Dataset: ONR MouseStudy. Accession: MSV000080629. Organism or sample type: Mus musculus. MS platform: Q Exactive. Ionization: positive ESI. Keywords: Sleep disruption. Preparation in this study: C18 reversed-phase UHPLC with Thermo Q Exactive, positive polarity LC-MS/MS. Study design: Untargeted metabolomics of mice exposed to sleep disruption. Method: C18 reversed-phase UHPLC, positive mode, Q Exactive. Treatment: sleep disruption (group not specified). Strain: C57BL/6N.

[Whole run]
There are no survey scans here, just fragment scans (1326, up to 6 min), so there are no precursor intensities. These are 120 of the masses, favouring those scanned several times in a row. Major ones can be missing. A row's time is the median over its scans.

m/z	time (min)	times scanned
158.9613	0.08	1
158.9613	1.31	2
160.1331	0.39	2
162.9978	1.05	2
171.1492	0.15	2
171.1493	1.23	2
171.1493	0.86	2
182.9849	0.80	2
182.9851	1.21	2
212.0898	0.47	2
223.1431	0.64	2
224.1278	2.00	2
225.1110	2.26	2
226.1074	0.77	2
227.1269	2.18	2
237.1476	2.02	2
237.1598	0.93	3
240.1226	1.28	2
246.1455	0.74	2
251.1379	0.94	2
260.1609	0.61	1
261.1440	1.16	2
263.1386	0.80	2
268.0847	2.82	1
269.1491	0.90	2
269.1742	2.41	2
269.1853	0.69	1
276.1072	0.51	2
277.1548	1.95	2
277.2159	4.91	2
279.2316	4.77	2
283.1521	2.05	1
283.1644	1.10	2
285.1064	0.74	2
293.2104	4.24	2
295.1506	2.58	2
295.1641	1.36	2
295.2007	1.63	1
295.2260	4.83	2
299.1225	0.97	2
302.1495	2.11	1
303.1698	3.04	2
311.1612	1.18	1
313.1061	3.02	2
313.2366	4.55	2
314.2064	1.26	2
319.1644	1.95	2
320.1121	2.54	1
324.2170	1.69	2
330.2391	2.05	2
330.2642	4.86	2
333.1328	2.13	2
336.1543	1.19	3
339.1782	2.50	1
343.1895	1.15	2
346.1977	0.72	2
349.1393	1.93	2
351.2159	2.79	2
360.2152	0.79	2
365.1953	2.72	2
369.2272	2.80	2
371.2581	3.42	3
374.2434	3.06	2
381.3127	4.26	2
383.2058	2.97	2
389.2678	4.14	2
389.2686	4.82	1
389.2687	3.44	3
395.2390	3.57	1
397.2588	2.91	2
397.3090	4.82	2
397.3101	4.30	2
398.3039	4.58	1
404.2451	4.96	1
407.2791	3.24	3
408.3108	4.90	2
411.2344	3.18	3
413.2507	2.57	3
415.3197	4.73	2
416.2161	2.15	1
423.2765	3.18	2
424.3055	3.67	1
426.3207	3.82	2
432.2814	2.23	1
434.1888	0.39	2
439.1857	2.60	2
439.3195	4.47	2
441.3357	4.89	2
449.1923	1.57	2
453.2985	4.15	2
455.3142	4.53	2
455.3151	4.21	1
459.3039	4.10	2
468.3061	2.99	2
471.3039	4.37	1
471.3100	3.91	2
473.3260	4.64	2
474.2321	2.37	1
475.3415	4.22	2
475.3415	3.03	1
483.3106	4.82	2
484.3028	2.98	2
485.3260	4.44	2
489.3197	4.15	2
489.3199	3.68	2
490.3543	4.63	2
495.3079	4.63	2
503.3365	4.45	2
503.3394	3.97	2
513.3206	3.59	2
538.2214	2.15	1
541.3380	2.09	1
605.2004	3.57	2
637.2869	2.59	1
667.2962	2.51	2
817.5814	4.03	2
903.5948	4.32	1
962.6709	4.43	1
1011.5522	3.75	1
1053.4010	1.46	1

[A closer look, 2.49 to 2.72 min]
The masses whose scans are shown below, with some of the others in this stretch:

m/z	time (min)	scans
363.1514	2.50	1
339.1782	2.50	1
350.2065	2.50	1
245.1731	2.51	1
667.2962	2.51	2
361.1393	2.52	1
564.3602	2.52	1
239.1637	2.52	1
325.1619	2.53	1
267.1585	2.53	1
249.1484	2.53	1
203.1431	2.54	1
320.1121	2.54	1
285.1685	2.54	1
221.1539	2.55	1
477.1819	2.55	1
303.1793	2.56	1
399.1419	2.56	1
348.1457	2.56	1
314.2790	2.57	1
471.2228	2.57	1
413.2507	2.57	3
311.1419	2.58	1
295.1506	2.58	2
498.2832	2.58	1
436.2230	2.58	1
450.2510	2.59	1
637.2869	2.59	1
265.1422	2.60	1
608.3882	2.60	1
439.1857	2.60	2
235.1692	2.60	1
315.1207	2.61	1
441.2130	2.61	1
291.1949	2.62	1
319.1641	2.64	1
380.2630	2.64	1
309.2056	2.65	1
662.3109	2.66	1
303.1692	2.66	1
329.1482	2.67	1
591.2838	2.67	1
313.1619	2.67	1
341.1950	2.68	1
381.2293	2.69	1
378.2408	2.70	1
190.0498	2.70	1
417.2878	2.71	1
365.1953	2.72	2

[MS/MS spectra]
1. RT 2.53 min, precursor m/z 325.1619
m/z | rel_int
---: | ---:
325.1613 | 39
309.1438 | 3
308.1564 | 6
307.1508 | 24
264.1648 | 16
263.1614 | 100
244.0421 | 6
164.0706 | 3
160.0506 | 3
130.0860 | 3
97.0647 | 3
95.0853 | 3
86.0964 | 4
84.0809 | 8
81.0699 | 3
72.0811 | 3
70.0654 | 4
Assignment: Ion formula probably C15H26NaO6+. This ion alone may not settle the call.
Annotated peaks:
- 263.1614 C14H24NaO3+
- 307.1508 C15H24NaO5+
- 325.1613 C15H26NaO6+ (precursor)

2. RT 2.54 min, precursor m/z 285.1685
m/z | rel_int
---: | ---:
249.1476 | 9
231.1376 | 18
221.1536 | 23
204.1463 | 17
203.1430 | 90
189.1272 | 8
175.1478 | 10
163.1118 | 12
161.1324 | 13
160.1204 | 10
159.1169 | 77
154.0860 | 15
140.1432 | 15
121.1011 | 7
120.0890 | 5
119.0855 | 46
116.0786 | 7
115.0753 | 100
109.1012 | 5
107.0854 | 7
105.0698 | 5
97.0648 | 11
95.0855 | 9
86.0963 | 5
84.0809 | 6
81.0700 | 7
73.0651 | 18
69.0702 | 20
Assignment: Ion C15H25O5+, likely [M+H]+ of C15H24O5; structure open.
Annotated peaks:
- 69.0702 C5H9+
- 73.0651 C4H9O+
- 81.0700 C6H9+
- 95.0855 C7H11+
- 97.0648 C6H9O+
- 105.0698 C8H9+
- 107.0854 C8H11+
- 109.1012 C8H13+
- 115.0753 C6H11O2+
- 119.0855 C9H11+
- 159.1169 C12H15+
- 161.1324 C12H17+
- 163.1118 C11H15O+
- 175.1478 C13H19+
- 189.1272 C13H17O+
- 203.1430 C14H19O+
- 221.1536 C14H21O2+
- 231.1376 C15H19O2+
- 249.1476 C15H21O3+

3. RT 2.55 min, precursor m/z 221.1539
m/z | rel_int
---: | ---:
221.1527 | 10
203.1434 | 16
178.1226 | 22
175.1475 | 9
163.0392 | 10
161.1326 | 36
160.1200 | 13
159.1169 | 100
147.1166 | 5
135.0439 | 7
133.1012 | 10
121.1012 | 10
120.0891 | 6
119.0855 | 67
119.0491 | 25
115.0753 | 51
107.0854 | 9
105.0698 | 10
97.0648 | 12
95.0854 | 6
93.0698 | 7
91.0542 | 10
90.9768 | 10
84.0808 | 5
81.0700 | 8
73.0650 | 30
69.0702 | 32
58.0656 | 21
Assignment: Ion C14H21O2+, likely [M+H]+ of C14H20O2; structure open.
Annotated peaks:
- 69.0702 C5H9+
- 73.0650 C4H9O+
- 81.0700 C6H9+
- 91.0542 C7H7+
- 93.0698 C7H9+
- 95.0854 C7H11+
- 97.0648 C6H9O+
- 105.0698 C8H9+
- 107.0854 C8H11+
- 115.0753 C6H11O2+
- 119.0491 C8H7O+
- 119.0855 C9H11+
- 133.1012 C10H13+
- 135.0439 C8H7O2+
- 147.1166 C11H15+
- 159.1169 C12H15+
- 161.1326 C12H17+
- 175.1475 C13H19+
- 203.1434 C14H19O+
- 221.1527 C14H21O2+ (precursor)

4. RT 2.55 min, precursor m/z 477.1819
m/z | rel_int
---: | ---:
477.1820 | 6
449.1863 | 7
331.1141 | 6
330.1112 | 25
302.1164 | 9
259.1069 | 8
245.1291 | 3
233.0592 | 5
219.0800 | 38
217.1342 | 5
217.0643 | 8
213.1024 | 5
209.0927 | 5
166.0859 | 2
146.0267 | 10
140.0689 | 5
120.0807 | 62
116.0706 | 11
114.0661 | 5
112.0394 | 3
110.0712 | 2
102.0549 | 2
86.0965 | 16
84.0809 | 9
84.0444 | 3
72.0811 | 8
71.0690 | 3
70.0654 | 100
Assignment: Low-mass fragments fit 120.0807 C8H10N+, 116.0706 C5H10NO2+, 86.0965 C5H12N+, 84.0809 C5H10N+, 72.0811 C4H10N+, 70.0654 C4H8N+. Possible markers: 120.0807 (phenylalanine immonium), 86.0965 (leucine or isoleucine immonium), 70.0654 (proline immonium).

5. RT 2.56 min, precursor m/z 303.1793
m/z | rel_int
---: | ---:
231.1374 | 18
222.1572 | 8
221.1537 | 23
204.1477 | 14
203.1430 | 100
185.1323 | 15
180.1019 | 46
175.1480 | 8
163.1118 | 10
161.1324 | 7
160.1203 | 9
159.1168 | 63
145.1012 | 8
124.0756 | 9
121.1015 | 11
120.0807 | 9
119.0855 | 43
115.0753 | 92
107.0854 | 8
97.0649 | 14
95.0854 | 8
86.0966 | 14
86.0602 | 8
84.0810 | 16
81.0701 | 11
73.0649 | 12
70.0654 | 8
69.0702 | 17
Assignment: Low-mass fragments fit 163.1118 C11H15O+, 161.1324 C12H17+, 159.1168 C12H15+, 145.1012 C11H13+, 124.0756 C7H10NO+, 120.0807 C8H10N+, 119.0855 C9H11+, 115.0753 C6H11O2+, 107.0854 C8H11+, 97.0649 C6H9O+, 95.0854 C7H11+, 86.0966 C5H12N+, 86.0602 C4H8NO+, 84.0810 C5H10N+, 81.0701 C6H9+, 73.0649 C4H9O+, 70.0654 C4H8N+, 69.0702 C5H9+. Possible markers: 84.0810 (lysine or pipecolate immonium).

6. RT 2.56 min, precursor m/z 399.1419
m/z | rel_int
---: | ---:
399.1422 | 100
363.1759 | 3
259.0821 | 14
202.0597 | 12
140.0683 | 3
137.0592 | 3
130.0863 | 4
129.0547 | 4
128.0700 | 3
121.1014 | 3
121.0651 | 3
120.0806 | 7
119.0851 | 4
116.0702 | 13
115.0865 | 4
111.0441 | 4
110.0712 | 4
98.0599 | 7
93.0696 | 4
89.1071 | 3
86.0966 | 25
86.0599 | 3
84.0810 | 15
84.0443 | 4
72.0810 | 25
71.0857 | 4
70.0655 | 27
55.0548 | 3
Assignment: Low-mass fragments fit 130.0863 C6H12NO2+, 129.0547 C6H9O3+, 121.0651 C8H9O+, 120.0806 C8H10N+, 119.0851 C9H11+, 116.0702 C5H10NO2+, 115.0865 C5H11N2O+, 111.0441 C6H7O2+, 110.0712 C5H8N3+, 93.0696 C7H9+, 89.1071 C4H13N2+, 86.0966 C5H12N+, 86.0599 C4H8NO+, 84.0810 C5H10N+, 84.0443 C4H6NO+, 72.0810 C4H10N+, 71.0857 C5H11+, 70.0655 C4H8N+, 55.0548 C4H7+. Possible markers: 120.0806 (phenylalanine immonium), 110.0712 (histidine immonium), 86.0966 (leucine or isoleucine immonium).

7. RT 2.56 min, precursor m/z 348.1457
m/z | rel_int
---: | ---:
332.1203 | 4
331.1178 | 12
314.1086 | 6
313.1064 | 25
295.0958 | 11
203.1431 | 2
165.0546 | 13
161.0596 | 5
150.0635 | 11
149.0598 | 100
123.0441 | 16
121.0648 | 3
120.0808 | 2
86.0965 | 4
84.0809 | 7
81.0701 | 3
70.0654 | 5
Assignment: Ion C18H22NO6+, likely [M+NH4]+ of C18H18O6; structure open. Class: Furanoid lignans.
Annotated peaks:
- 123.0441 C7H7O2+
- 149.0598 C9H9O2+
- 161.0596 C10H9O2+
- 165.0546 C9H9O3+
- 295.0958 C18H15O4+
- 313.1064 C18H17O5+
- 331.1178 C18H19O6+

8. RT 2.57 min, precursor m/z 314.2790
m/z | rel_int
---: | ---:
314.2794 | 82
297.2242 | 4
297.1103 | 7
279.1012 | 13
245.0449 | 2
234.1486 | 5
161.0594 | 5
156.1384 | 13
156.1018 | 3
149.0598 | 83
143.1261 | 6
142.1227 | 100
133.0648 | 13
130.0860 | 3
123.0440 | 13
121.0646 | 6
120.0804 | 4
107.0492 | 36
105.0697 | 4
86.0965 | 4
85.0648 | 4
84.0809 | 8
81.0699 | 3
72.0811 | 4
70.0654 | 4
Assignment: Low-mass fragments fit 156.1384 C9H18NO+, 142.1227 C8H16NO+, 107.0492 C7H7O+, 84.0809 C5H10N+. Formula candidates: C17H36N3O2+, score 0.48.

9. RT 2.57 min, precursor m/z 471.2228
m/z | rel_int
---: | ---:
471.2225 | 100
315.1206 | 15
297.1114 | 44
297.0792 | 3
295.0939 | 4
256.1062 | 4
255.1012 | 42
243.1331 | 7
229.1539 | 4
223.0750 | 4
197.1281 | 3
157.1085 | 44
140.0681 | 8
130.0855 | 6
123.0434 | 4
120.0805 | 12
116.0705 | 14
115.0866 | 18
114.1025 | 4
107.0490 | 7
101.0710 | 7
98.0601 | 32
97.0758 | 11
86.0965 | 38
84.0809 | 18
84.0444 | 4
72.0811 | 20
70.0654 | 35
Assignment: Low-mass fragments fit 120.0805 C8H10N+, 116.0705 C5H10NO2+, 115.0866 C5H11N2O+, 114.1025 C5H12N3+, 101.0710 C4H9N2O+, 98.0601 C5H8NO+, 97.0758 C5H9N2+, 86.0965 C5H12N+, 84.0809 C5H10N+, 84.0444 C4H6NO+, 72.0811 C4H10N+, 70.0654 C4H8N+. Possible markers: 120.0805 (phenylalanine immonium), 86.0965 (leucine or isoleucine immonium), 84.0809 (lysine or pipecolate immonium). Formula candidates: C24H31N4O6+, score 0.09.

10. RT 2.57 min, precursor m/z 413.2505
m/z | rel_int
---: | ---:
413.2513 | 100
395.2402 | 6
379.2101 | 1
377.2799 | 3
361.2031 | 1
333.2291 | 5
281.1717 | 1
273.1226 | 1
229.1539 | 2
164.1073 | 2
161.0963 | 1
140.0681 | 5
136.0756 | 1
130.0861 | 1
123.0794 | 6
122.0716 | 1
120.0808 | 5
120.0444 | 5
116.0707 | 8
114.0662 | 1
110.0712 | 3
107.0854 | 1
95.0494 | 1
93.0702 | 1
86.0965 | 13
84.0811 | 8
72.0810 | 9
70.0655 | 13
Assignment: Neutral losses: H2O to 395.2402. Low-mass fragments fit 164.1073 C10H14NO+, 120.0808 C8H10N+, 116.0707 C5H10NO2+, 114.0662 C4H8N3O+, 110.0712 C5H8N3+, 107.0854 C8H11+, 95.0494 C6H7O+, 93.0702 C7H9+, 86.0965 C5H12N+, 84.0811 C5H10N+, 72.0810 C4H10N+, 70.0655 C4H8N+. Possible markers: 120.0808 (phenylalanine immonium), 110.0712 (histidine immonium), 86.0965 (leucine or isoleucine immonium). Formula candidates: C18H33N6O5+, score 0.23.

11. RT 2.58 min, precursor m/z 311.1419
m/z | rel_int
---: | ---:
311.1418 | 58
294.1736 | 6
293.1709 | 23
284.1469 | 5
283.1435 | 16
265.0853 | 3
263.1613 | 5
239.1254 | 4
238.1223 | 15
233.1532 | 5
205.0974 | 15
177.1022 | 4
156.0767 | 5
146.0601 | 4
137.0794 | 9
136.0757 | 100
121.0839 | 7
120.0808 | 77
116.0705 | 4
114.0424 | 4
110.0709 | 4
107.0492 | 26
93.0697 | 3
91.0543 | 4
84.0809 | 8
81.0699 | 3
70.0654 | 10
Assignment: Low-mass fragments fit 136.0757 C8H10NO+, 120.0808 C8H10N+, 107.0492 C7H7O+, 84.0809 C5H10N+, 70.0654 C4H8N+. Possible markers: 136.0757 (tyrosine immonium), 120.0808 (phenylalanine immonium). Formula candidates: C15H23N2O3S+, score 0.23.

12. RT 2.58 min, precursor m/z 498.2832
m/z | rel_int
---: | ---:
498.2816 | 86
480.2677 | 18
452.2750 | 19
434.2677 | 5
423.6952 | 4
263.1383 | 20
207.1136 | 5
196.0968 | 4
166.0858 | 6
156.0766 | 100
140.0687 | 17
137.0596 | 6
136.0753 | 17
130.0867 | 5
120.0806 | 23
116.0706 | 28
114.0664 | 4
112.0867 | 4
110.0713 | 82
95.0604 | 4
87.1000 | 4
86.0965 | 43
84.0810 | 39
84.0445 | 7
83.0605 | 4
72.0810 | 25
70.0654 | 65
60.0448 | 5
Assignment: Low-mass fragments fit 156.0766 C6H10N3O2+, 130.0867 C6H12NO2+, 120.0806 C8H10N+, 116.0706 C5H10NO2+, 110.0713 C5H8N3+, 86.0965 C5H12N+, 84.0810 C5H10N+, 84.0445 C4H6NO+, 72.0810 C4H10N+, 70.0654 C4H8N+. Possible markers: 120.0806 (phenylalanine immonium), 110.0713 (histidine immonium), 86.0965 (leucine or isoleucine immonium). Formula candidates: C24H40N3O8+, score 0.15.

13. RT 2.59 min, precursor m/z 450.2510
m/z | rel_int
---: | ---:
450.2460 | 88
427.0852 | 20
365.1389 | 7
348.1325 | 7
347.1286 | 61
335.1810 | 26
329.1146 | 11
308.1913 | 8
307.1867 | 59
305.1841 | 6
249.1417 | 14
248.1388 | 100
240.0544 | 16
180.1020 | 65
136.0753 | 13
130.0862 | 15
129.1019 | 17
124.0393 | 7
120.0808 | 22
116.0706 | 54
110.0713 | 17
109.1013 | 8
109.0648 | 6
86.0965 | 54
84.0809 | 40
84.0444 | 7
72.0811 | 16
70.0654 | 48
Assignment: Low-mass fragments fit 124.0393 C6H6NO2+, 120.0808 C8H10N+, 116.0706 C5H10NO2+, 110.0713 C5H8N3+, 109.1013 C8H13+, 109.0648 C7H9O+, 86.0965 C5H12N+, 84.0809 C5H10N+, 84.0444 C4H6NO+, 72.0811 C4H10N+, 70.0654 C4H8N+. Possible markers: 120.0808 (phenylalanine immonium), 110.0713 (histidine immonium), 86.0965 (leucine or isoleucine immonium).

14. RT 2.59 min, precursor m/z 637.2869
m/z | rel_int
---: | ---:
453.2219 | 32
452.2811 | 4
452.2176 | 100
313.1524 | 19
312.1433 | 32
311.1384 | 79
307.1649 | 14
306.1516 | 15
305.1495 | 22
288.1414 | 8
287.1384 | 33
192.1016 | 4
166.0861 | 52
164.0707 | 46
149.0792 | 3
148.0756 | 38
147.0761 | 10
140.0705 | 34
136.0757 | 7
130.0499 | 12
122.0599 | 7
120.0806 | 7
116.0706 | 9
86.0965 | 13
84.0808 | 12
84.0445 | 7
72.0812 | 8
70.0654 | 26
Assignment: Ion formula probably C33H41N4O9+.
Annotated peaks:
- 70.0654 C4H8N+
- 72.0812 C4H10N+
- 84.0445 C4H6NO+
- 84.0808 C5H10N+
- 86.0965 C5H12N+
- 116.0706 C5H10NO2+
- 120.0806 C8H10N+
- 122.0599 C7H8NO+
- 130.0499 C5H8NO3+
- 136.0757 C8H10NO+
- 140.0705 C7H10NO2+
- 147.0761 C5H11N2O3+
- 148.0756 C9H10NO+
- 164.0707 C9H10NO2+
- 166.0861 C9H12NO2+
- 192.1016 C11H14NO2+
- 287.1384 C16H19N2O3+
- 305.1495 C16H21N2O4+
- 307.1649 C16H23N2O4+
- 311.1384 C18H19N2O3+
- 313.1524 C15H23NO6+•
- 452.2176 C25H30N3O5+

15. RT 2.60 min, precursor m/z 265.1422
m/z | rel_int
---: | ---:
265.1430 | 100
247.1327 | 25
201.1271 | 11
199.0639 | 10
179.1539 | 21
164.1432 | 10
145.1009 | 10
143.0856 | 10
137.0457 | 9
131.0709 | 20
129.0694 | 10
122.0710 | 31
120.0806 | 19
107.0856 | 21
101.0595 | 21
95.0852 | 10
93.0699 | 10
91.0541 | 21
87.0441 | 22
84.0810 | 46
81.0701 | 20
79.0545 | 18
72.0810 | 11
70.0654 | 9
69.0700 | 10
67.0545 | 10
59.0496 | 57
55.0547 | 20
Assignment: Neutral losses: H2O to 247.1327, CH2O2 + H2O to 201.1271. Low-mass fragments fit 145.1009 C11H13+, 143.0856 C11H11+, 131.0709 C6H11O3+, 129.0694 C10H9+, 122.0710 C6H8N3+, 120.0806 C8H10N+, 107.0856 C8H11+, 95.0852 C7H11+, 93.0699 C7H9+, 91.0541 C7H7+, 87.0441 C4H7O2+, 84.0810 C5H10N+, 81.0701 C6H9+, 79.0545 C6H7+, 72.0810 C4H10N+, 70.0654 C4H8N+, 69.0700 C5H9+, 67.0545 C5H7+, 59.0496 C3H7O+, 55.0547 C4H7+. Possible markers: 120.0806 (phenylalanine immonium), 91.0541 (benzyl or tropylium), 84.0810 (lysine or pipecolate immonium).

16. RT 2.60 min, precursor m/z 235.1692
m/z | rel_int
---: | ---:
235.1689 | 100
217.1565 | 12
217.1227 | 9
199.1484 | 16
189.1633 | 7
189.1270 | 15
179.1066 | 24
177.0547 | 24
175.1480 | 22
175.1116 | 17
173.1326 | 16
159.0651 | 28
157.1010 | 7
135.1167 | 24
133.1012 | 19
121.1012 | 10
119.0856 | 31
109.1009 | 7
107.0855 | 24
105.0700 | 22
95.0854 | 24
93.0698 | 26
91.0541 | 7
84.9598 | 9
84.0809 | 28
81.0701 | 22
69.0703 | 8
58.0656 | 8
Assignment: Neutral losses: 2 H2O to 199.1484, C2H6O to 189.1270, C4H8 to 179.1066, C2H4O2 to 175.1480. Low-mass fragments fit 173.1326 C13H17+, 135.1167 C10H15+, 133.1012 C10H13+, 119.0856 C9H11+, 109.1009 C8H13+, 107.0855 C8H11+, 105.0700 C8H9+, 95.0854 C7H11+, 93.0698 C7H9+, 91.0541 C7H7+, 84.0809 C5H10N+, 81.0701 C6H9+, 69.0703 C5H9+, 58.0656 C3H8N+. Possible markers: 91.0541 (benzyl or tropylium), 84.0809 (lysine or pipecolate immonium).

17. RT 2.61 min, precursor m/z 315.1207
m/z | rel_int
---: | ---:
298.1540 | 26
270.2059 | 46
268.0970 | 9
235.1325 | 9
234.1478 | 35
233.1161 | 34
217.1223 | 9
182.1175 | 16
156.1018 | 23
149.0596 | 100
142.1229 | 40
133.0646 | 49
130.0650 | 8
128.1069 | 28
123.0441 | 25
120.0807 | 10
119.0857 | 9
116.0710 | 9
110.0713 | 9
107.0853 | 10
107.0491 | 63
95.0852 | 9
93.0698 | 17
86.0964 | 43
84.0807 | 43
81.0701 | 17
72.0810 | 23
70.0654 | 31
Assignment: Low-mass fragments fit 142.1229 C8H16NO+, 130.0650 C9H8N+, 123.0441 C7H7O2+, 120.0807 C8H10N+, 119.0857 C9H11+, 116.0710 C5H10NO2+, 110.0713 C5H8N3+, 107.0853 C8H11+, 107.0491 C7H7O+, 95.0852 C7H11+, 93.0698 C7H9+, 86.0964 C5H12N+, 84.0807 C5H10N+, 81.0701 C6H9+, 72.0810 C4H10N+, 70.0654 C4H8N+. Possible markers: 86.0964 (leucine or isoleucine immonium), 84.0807 (lysine or pipecolate immonium), 70.0654 (proline immonium).

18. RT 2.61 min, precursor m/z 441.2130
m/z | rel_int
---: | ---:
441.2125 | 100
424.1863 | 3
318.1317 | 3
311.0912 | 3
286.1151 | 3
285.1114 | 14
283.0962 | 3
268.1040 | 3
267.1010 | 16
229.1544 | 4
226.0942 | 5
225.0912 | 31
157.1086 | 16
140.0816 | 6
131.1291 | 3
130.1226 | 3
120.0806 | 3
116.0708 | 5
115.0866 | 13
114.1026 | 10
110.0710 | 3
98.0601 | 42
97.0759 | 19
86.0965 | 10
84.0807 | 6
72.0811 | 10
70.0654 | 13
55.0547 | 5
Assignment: Ion C23H29N4O5+, likely [M+H]+ of C23H28N4O5; structure open.
Annotated peaks:
- 55.0547 C4H7+
- 70.0654 C4H8N+
- 72.0811 C4H10N+
- 84.0807 C5H10N+
- 86.0965 C5H12N+
- 97.0759 C5H9N2+
- 98.0601 C5H8NO+
- 110.0710 C5H8N3+
- 114.1026 C5H12N3+
- 115.0866 C5H11N2O+
- 116.0708 C5H10NO2+
- 120.0806 C8H10N+
- 130.1226 C7H16NO+
- 131.1291 C5H15N4+
- 140.0816 C6H10N3O+
- 157.1086 C6H13N4O+
- 225.0912 C15H13O2+
- 229.1544 C11H21N2O3+
- 267.1010 C17H15O3+
- 283.0962 C17H15O4+
- 285.1114 C17H17O4+
- 311.0912 C18H15O5+
- 424.1863 C23H26N3O5+
- 441.2125 C23H29N4O5+ (precursor)
Candidates for C23H28N4O5 [M+H]+, with the chance of each:
- N=C(N)NCCCCNC(=O)C1c2cc(CCC(=O)O)ccc2OC1c1ccc(O)cc1 (in silico) (0.13)
- N=C(N)NCCCCNC(=O)C1C(c2ccc(O)cc2)C(C(=O)O)C1c1ccc(O)cc1 (in silico) (0.03)
- not listed (0.84)

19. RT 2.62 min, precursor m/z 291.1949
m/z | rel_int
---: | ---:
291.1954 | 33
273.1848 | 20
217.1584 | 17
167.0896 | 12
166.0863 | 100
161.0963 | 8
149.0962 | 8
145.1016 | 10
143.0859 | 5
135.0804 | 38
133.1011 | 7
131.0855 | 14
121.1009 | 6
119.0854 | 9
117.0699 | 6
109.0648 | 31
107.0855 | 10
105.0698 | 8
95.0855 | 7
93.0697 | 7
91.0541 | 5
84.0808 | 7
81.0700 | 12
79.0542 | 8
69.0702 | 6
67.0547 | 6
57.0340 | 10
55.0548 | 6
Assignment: Composition C18H27O3+; not identified further.
Annotated peaks:
- 55.0548 C4H7+
- 57.0340 C3H5O+
- 67.0547 C5H7+
- 69.0702 C5H9+
- 79.0542 C6H7+
- 81.0700 C6H9+
- 91.0541 C7H7+
- 93.0697 C7H9+
- 95.0855 C7H11+
- 105.0698 C8H9+
- 107.0855 C8H11+
- 109.0648 C7H9O+
- 117.0699 C9H9+
- 119.0854 C9H11+
- 131.0855 C10H11+
- 133.1011 C10H13+
- 135.0804 C9H11O+
- 143.0859 C11H11+
- 145.1016 C11H13+
- 149.0962 C10H13O+
- 161.0963 C11H13O+
- 217.1584 C15H21O+
- 273.1848 C18H25O2+
- 291.1954 C18H27O3+ (precursor)

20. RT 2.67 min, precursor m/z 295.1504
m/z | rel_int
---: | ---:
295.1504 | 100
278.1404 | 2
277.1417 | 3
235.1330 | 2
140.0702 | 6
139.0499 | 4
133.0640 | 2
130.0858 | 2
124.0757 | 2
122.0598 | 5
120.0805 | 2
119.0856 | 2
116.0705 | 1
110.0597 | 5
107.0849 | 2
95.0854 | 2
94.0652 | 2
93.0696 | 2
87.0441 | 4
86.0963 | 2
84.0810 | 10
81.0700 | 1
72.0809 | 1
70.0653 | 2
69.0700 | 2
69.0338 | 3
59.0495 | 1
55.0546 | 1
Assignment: Low-mass fragments fit 119.0856 C9H11+, 116.0705 C5H10NO2+, 107.0849 C8H11+, 95.0854 C7H11+, 94.0652 C6H8N+, 93.0696 C7H9+, 87.0441 C4H7O2+, 86.0963 C5H12N+, 84.0810 C5H10N+, 81.0700 C6H9+, 72.0809 C4H10N+, 70.0653 C4H8N+, 69.0700 C5H9+, 69.0338 C4H5O+, 59.0495 C3H7O+, 55.0546 C4H7+. Possible markers: 86.0963 (leucine or isoleucine immonium), 84.0810 (lysine or pipecolate immonium), 70.0653 (proline immonium). Formula candidates: C11H23N2O7+, score 0.49.

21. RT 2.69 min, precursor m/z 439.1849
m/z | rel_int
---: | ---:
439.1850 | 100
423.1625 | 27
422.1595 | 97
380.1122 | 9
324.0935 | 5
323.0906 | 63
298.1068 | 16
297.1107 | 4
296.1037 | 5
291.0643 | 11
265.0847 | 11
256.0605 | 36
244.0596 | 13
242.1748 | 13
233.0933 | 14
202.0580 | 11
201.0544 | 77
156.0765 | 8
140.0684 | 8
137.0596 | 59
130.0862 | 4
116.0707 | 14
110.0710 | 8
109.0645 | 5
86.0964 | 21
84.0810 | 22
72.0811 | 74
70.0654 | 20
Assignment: Ion C24H27N2O6+, likely [M+H]+ of C24H26N2O6; structure open. This scan alone may not settle the call.
Annotated peaks:
- 70.0654 C4H8N+
- 72.0811 C4H10N+
- 84.0810 C5H10N+
- 86.0964 C5H12N+
- 109.0645 C7H9O+
- 116.0707 C5H10NO2+
- 137.0596 C8H9O2+
- 201.0544 C12H9O3+
- 244.0596 C13H10NO4+
- 256.0605 C14H10NO4+
- 265.0847 C17H13O3+
- 291.0643 C18H11O4+
- 298.1068 C17H16NO4+
- 323.0906 C19H15O5+
- 380.1122 C21H18NO6+
- 422.1595 C24H24NO6+
- 439.1850 C24H27N2O6+ (precursor)

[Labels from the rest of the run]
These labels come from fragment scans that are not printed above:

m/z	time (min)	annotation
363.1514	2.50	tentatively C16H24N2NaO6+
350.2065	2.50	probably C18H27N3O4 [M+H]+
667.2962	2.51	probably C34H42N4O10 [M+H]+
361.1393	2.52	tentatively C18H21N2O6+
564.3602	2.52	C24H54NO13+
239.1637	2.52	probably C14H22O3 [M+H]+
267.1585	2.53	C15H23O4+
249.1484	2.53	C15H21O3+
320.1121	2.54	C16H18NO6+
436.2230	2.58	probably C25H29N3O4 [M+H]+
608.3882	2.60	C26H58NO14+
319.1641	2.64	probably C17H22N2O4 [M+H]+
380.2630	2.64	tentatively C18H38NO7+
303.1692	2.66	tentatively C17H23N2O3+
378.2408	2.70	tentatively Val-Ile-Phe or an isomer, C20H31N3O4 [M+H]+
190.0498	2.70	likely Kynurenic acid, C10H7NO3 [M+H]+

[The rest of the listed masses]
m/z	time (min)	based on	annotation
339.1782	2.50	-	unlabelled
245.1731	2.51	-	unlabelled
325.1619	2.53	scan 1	tentatively C15H26NaO6+
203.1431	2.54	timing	probably [M+H-2H2O]+ of the molecule that gives 239.1637 (C14H22O3)
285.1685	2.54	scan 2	probably C15H24O5 [M+H]+
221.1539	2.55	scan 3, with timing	probably [M+H-H2O]+ of the molecule that gives 239.1637 (C14H22O3)
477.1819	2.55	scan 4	unlabelled
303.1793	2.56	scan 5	unlabelled
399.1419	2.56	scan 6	unlabelled
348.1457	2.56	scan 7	probably C18H18O6 [M+NH4]+
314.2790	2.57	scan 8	unlabelled
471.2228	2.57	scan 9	unlabelled
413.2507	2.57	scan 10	unlabelled
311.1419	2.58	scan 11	unlabelled
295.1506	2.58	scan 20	unlabelled
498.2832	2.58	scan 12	unlabelled
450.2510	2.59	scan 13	unlabelled
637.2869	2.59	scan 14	tentatively C33H41N4O9+
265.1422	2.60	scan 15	unlabelled
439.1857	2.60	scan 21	probably C24H26N2O6 [M+H]+
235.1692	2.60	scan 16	unlabelled
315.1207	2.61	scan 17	unlabelled
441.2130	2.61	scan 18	probably C23H28N4O5 [M+H]+
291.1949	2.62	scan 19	C18H27O3+
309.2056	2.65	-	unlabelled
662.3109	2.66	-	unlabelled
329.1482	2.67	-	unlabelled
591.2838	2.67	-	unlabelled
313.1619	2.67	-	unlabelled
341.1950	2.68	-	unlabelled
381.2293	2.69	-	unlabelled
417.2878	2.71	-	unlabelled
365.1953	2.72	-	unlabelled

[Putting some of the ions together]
- At 2.52 min, 3 masses probably come from one molecule, C14H22O3: 239.1637 [M+H]+, 221.1539 [M+H-H2O]+ and 203.1431 [M+H-2H2O]+.